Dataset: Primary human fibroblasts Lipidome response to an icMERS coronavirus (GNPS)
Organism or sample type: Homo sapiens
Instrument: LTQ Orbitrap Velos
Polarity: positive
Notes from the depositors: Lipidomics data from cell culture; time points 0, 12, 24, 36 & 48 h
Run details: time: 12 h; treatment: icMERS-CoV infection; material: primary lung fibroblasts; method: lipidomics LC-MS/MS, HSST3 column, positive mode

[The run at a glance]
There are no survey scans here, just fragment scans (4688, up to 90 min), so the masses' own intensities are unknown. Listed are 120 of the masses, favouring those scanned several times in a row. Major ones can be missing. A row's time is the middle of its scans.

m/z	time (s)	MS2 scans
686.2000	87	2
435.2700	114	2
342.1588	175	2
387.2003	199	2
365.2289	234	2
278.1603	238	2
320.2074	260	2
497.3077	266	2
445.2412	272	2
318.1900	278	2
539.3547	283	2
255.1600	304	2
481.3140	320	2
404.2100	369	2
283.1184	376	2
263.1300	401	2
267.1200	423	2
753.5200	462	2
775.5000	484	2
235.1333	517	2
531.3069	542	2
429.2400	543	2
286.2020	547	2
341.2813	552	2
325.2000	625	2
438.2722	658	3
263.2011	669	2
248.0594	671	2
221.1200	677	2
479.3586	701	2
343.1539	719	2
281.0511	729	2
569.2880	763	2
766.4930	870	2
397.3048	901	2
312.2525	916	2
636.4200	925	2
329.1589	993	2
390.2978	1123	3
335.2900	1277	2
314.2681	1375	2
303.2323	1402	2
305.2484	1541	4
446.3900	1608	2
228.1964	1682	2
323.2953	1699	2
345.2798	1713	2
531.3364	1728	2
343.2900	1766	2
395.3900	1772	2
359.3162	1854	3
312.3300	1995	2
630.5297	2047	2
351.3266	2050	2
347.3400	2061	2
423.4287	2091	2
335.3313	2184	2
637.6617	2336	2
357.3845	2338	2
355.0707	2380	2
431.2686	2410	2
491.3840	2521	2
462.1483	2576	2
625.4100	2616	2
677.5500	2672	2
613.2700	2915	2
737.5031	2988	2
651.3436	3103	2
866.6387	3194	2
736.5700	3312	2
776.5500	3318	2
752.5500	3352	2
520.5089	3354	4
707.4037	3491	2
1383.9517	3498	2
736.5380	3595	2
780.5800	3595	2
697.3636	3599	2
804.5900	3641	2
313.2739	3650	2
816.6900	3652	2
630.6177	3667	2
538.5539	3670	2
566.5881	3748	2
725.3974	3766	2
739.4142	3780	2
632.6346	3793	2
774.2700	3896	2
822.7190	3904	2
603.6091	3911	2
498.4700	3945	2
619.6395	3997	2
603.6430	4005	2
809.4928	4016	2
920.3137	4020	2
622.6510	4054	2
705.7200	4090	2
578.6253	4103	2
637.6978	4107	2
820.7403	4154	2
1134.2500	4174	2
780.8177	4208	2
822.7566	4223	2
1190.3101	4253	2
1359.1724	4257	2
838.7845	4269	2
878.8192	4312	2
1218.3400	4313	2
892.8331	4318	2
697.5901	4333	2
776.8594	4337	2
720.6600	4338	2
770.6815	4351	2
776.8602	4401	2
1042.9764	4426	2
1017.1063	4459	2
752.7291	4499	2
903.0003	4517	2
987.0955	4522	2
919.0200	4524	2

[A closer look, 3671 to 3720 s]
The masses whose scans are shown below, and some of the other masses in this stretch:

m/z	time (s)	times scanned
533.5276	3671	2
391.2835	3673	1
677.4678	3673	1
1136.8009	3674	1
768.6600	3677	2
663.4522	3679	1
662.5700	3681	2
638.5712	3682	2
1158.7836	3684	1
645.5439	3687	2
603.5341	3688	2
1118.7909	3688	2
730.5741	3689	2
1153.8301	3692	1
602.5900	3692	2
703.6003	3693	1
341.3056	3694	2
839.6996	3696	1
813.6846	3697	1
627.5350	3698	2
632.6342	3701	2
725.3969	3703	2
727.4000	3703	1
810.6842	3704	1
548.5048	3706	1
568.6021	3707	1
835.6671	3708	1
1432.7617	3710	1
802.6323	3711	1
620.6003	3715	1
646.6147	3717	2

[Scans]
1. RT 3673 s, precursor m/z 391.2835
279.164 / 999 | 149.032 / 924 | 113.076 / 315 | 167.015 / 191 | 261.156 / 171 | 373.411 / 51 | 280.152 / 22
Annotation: Best ion formula, uncertain: C24H39O4+. A better scan would help confirm this. Much of the strong signal is not assigned to this ion.

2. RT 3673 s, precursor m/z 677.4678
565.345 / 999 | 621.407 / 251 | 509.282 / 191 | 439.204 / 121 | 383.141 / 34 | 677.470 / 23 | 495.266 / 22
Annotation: Best ion formula, uncertain: C43H66O4P+. Estimated probability 0.52.
Assigned peaks: m/z 439.204 C26H32O4P+; m/z 509.282 C31H42O4P+ (C12H24 lost); m/z 565.345 C35H50O4P+ (C8H16 lost); m/z 621.407 C39H58O4P+ (C4H8 lost); m/z 677.470 C43H66O4P+ (precursor)

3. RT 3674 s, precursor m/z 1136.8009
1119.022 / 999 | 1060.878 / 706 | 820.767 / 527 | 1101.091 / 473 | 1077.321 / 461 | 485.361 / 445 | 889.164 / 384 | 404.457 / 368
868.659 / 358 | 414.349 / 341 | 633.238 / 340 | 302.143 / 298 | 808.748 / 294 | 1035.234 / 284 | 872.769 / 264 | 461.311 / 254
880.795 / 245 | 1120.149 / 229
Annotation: Best ion formula, uncertain: C60H114NO18+. Another ion of the same compound would help confirm this.

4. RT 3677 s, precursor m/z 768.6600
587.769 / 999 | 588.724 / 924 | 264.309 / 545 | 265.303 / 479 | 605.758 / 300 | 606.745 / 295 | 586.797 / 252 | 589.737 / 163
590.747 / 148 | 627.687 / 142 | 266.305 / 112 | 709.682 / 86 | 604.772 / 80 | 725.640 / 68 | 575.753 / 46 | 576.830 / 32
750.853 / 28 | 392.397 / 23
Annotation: Best ion formula, uncertain: C46H88NO7+. What was isolated is the M+2 isotope of that ion.

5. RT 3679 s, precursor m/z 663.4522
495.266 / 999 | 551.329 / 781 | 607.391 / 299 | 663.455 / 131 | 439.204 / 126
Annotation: Likely Tris(2,4-di-tert-butylphenyl)phosphate, CC(C)(C)c1ccc(OP(=O)(Oc2ccc(C(C)(C)C)cc2C(C)(C)C)Oc2ccc(C(C)(C)C)cc2C(C)(C)C)c(C(C)(C)C)c1 or a close isomer (C42H63O4P, [M+H]+). Estimated probability 0.75. Likely class: Organic phosphoric acids and derivatives.
Assigned peaks: m/z 439.204 C26H32O4P+; m/z 495.266 C30H40O4P+ (C12H24 lost); m/z 551.329 C34H48O4P+ (C8H16 lost); m/z 607.391 C38H56O4P+ (C4H8 lost); m/z 663.455 C42H64O4P+ (precursor)
Candidates for C42H63O4P [M+H]+, with the chance of each: Tris(2,4-di-tert-butylphenyl)phosphate, CC(C)(C)c1ccc(OP(=O)(Oc2ccc(C(C)(C)C)cc2C(C)(C)C)Oc2ccc(C(C)(C)C)cc2C(C)(C)C)c(C(C)(C)C)c1 0.40; tris(3,5-ditert-butylphenyl) phosphate, CC(C)(C)c1cc(OP(=O)(Oc2cc(C(C)(C)C)cc(C(C)(C)C)c2)Oc2cc(C(C)(C)C)cc(C(C)(C)C)c2)cc(C(C)(C)C)c1 0.04; not listed 0.56

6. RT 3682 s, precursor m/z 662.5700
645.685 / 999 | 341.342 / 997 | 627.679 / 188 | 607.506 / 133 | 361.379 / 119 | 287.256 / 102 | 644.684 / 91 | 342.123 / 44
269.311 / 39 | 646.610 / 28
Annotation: The ion is C41H76NO5+. A better scan would help confirm this. Much of the strong signal is not assigned to this ion.

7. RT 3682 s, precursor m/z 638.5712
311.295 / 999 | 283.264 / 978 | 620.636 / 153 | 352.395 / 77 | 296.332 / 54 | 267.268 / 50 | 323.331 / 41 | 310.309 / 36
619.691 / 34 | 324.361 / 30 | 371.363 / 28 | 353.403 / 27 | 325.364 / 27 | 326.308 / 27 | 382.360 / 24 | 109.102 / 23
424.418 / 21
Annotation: Best ion formula, uncertain: C39H76NO5+.
Assigned peaks: m/z 267.268 C18H35O+; m/z 283.264 C18H35O2+; m/z 296.332 C20H42N+; m/z 311.295 C20H39O2+; m/z 323.331 C22H43O+; m/z 352.395 C24H50N+

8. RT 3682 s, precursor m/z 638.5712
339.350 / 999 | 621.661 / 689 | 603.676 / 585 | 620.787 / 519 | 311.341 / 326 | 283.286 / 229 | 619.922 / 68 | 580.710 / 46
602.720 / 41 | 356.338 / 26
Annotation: The ion is C39H76NO5+. A better scan would help confirm this.

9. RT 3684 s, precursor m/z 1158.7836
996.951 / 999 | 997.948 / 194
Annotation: Best ion formula, uncertain: C60H113NNaO18+. A better scan would help confirm this.

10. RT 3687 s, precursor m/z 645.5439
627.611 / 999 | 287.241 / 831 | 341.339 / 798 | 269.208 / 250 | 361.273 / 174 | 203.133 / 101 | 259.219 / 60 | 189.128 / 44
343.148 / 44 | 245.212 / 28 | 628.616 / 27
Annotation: Best ion formula, uncertain: C41H73O5+. A better scan would help confirm this. Much of the strong signal is not assigned to this ion.

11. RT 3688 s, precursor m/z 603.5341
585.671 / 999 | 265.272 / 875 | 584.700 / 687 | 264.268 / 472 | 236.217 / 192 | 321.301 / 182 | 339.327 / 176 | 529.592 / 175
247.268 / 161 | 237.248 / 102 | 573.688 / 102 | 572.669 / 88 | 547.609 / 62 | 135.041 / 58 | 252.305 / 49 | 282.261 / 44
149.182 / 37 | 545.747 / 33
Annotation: The ion is C39H71O4+. A better scan would help confirm this. Much of the strong signal is not assigned to this ion.

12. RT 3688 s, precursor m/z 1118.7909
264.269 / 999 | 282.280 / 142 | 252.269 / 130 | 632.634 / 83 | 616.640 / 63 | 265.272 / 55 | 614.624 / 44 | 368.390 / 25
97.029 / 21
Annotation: Tentatively CCCCCCCCCCCCCC=CC(O)C(COC1OC(CO)C(OC2OC(CO)C(OC3OC(CO)C(O)C(O)C3O)C(O)C2O)C(O)C1O)NC(=O)CCCCCCCCCCCCCCCCCCCCCCC or a related isomer (C60H113NO18, [M+H-H2O]+). Estimated probability 0.53.
Assigned peaks: m/z 252.269 C17H34N+; m/z 264.269 C18H34N+; m/z 282.280 C18H36NO+; m/z 616.640 C42H82NO+; m/z 632.634 C42H82NO2+
Candidates for C60H113NO18 [M+H-H2O]+, with the chance of each: CCCCCCCCCCCCCC=CC(O)C(COC1OC(CO)C(OC2OC(CO)C(OC3OC(CO)C(O)C(O)C3O)C(O)C2O)C(O)C1O)NC(=O)CCCCCCCCCCCCCCCCCCCCCCC 0.15; CCCCCCCCCCCCCC=CC(O)C(COC1OC(CO)C(O)C(OC2OC(CO)C(O)C(O)C2O)C1OC1OC(CO)C(O)C(O)C1O)NC(=O)CCCCCCCCCCCCCCCCCCCCCCC 0.07; CCCCCCCCCCCCCC=CC(O)C(COC1OC(COC2OC(CO)C(OC3OC(CO)C(O)C(O)C3O)C(O)C2O)C(O)C(O)C1O)NC(=O)CCCCCCCCCCCCCCCCCCCCCCC 0.06; iGb3Cer d18:1/24:0, CCCCCCCCCCCCCC=CC(O)C(COC1OC(CO)C(OC2OC(CO)C(O)C(OC3OC(CO)C(O)C(O)C3O)C2O)C(O)C1O)NC(=O)CCCCCCCCCCCCCCCCCCCCCCC 0.06; not listed 0.66

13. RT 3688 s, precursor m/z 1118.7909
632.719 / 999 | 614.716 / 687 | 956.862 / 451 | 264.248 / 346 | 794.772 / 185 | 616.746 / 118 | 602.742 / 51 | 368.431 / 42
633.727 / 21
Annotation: The ion is C60H112NO17+. A better scan would help confirm this. Much of the strong signal is not assigned to this ion.

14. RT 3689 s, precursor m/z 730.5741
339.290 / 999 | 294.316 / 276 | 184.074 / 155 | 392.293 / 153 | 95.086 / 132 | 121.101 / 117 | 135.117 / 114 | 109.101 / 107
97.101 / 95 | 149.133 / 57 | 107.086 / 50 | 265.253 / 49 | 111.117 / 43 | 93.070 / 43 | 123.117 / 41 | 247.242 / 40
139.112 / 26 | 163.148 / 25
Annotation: The ion is C41H81NO7P+. A better scan would help confirm this. Estimated probability 0.94.
Assigned peaks: m/z 93.070 C7H9+; m/z 95.086 C7H11+; m/z 97.101 C7H13+; m/z 107.086 C8H11+; m/z 109.101 C8H13+; m/z 111.117 C8H15+; m/z 121.101 C9H13+; m/z 123.117 C9H15+; m/z 135.117 C10H15+; m/z 149.133 C11H17+; m/z 184.074 C5H15NO4P+; m/z 247.242 C18H31+; m/z 265.253 C18H33O+; m/z 294.316 C20H40N+; m/z 339.290 C21H39O3+

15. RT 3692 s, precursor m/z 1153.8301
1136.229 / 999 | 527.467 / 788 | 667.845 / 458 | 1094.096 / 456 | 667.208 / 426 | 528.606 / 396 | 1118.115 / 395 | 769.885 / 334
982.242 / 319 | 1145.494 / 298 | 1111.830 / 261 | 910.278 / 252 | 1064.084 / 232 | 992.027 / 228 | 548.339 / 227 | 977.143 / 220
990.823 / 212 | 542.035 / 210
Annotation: Best ion formula, uncertain: C60H117N2O18+. Another ion of the same compound would help confirm this. Much of the strong signal is not assigned to this ion.

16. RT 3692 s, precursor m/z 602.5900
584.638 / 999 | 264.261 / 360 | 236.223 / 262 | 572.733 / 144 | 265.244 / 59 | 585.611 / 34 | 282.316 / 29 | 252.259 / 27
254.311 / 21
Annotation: The ion is C40H76NO2+. A better scan would help confirm this. Much of the strong signal is not assigned to this ion.

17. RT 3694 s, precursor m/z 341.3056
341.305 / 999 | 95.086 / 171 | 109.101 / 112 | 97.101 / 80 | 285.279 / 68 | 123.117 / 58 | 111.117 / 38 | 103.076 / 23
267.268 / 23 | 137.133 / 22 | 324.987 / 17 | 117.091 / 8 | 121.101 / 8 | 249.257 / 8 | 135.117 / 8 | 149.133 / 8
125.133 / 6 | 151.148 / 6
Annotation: Ion C21H41O3+, likely [M+H]+ of C21H40O3; structure open. Estimated probability 0.72.
Assigned peaks: m/z 95.086 C7H11+; m/z 97.101 C7H13+; m/z 103.076 C5H11O2+; m/z 109.101 C8H13+; m/z 111.117 C8H15+; m/z 117.091 C6H13O2+; m/z 121.101 C9H13+; m/z 123.117 C9H15+; m/z 135.117 C10H15+; m/z 137.133 C10H17+; m/z 149.133 C11H17+; m/z 249.257 C18H33+ (C3H8O3 lost); m/z 267.268 C18H35O+ (C3H6O2 lost); m/z 285.279 C18H37O2+ (C3H4O lost); m/z 341.305 C21H41O3+ (precursor)

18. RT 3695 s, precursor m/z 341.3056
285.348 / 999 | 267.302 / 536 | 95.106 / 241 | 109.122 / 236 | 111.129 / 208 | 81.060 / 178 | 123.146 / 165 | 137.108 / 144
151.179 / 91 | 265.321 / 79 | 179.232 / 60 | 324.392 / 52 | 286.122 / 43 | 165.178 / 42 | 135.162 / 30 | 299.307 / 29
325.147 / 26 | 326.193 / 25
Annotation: Best ion formula, uncertain: C21H41O3+. A better scan would help confirm this.

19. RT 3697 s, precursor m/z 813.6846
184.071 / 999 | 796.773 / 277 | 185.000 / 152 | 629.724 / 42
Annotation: Best ion formula, uncertain: C47H94N2O6P+. Another ion of the same compound would help confirm this.

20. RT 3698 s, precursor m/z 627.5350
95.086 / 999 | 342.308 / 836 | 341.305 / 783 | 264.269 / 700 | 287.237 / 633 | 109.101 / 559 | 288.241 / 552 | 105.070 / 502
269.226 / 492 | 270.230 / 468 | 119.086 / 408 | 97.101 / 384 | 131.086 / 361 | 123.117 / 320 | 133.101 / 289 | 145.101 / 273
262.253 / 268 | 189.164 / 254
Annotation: Best ion formula, uncertain: C41H71O4+. Another ion of the same compound would help confirm this. Estimated probability 0.61.
Assigned peaks: m/z 95.086 C7H11+; m/z 97.101 C7H13+; m/z 105.070 C8H9+; m/z 109.101 C8H13+; m/z 119.086 C9H11+; m/z 123.117 C9H15+; m/z 131.086 C10H11+; m/z 133.101 C10H13+; m/z 145.101 C11H13+; m/z 189.164 C14H21+; m/z 269.226 C20H29+; m/z 287.237 C20H31O+; m/z 341.305 C21H41O3+

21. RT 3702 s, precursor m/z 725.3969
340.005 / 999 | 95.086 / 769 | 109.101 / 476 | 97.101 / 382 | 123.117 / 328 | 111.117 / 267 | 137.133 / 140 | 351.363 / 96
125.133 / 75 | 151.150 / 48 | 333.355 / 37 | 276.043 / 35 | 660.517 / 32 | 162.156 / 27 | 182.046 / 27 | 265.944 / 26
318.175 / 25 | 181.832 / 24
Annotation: By mass alone: 137.133 C10H17+, 125.133 C9H17+, 123.117 C9H15+, 111.117 C8H15+, 109.101 C8H13+, 97.101 C7H13+, 95.086 C7H11+.

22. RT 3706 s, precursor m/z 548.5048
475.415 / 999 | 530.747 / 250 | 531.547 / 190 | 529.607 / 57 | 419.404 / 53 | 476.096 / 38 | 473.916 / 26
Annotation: Best ion formula, uncertain: C35H66NO3+. A better scan would help confirm this. Estimated probability 0.76.
Assigned peaks: m/z 475.415 C31H55O3+ (C4H11N lost)

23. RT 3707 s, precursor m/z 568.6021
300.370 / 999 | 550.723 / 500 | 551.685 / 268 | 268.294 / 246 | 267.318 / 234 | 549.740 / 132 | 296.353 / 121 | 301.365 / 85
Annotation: Best ion formula, uncertain: C37H78NO2+. A better scan would help confirm this.

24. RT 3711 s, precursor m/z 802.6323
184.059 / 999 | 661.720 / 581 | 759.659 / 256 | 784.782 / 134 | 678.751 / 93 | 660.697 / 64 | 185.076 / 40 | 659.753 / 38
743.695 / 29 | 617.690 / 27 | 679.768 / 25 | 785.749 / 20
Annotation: Best ion formula, uncertain: C45H89NO8P+. A better scan would help confirm this. Estimated probability 0.68.
Assigned peaks: m/z 184.059 C8H10NO4+

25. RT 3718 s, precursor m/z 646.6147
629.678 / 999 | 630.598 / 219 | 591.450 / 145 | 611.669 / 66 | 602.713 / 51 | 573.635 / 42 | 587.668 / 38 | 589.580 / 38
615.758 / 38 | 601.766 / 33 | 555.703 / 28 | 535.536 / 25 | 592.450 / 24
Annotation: Best ion formula, uncertain: C42H80NO3+. A better scan would help confirm this. Much of the strong signal is not assigned to this ion.

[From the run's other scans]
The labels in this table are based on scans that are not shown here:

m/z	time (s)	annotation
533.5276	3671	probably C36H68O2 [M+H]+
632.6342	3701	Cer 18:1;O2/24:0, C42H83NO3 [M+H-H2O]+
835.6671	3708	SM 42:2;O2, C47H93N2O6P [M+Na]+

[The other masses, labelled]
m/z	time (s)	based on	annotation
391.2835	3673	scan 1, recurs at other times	tentatively C24H39O4+ (the spectrum may be mixed) (perhaps background, or a peak's tail)
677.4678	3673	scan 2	tentatively C43H66O4P+
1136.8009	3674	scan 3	tentatively C60H114NO18+
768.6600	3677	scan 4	perhaps an isotope peak of C46H88NO7+
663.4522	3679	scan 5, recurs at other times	likely Tris(2,4-di-tert-butylphenyl)phosphate or an isomer, C42H63O4P [M+H]+, usually a lab contaminant (perhaps background, or a peak's tail)
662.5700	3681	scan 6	probably C41H76NO5+ (the spectrum may be mixed)
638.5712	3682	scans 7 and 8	tentatively C39H76NO5+
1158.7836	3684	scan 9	tentatively C60H113NNaO18+
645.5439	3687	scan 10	tentatively C41H73O5+ (the spectrum may be mixed)
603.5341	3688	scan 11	probably C39H71O4+ (the spectrum may be mixed)
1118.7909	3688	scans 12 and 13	tentatively CCCCCCCCCCCCCC=CC(O)C(COC1OC(CO)C(OC2OC(CO)C(OC3OC(CO)C(O)C(O)C3O)C(O)C2O)C(O)C1O)NC(=O)CCCCCCCCCCCCCCCCCCCCCCC or an isomer, C60H113NO18 [M+H-H2O]+
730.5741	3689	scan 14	probably C41H81NO7P+
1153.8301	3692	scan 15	tentatively C60H117N2O18+ (the spectrum may be mixed)
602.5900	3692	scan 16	probably C40H76NO2+ (the spectrum may be mixed)
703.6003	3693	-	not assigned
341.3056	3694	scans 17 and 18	probably C21H40O3 [M+H]+
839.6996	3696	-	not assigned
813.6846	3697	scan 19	tentatively C47H94N2O6P+
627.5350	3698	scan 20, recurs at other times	tentatively C41H71O4+ (perhaps background, or a peak's tail)
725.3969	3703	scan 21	not assigned
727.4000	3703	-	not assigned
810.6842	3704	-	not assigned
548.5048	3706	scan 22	tentatively C35H66NO3+
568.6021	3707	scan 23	tentatively C37H78NO2+
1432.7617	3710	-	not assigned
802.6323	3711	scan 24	tentatively C45H89NO8P+
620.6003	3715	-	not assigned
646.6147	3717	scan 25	tentatively C42H80NO3+ (the spectrum may be mixed)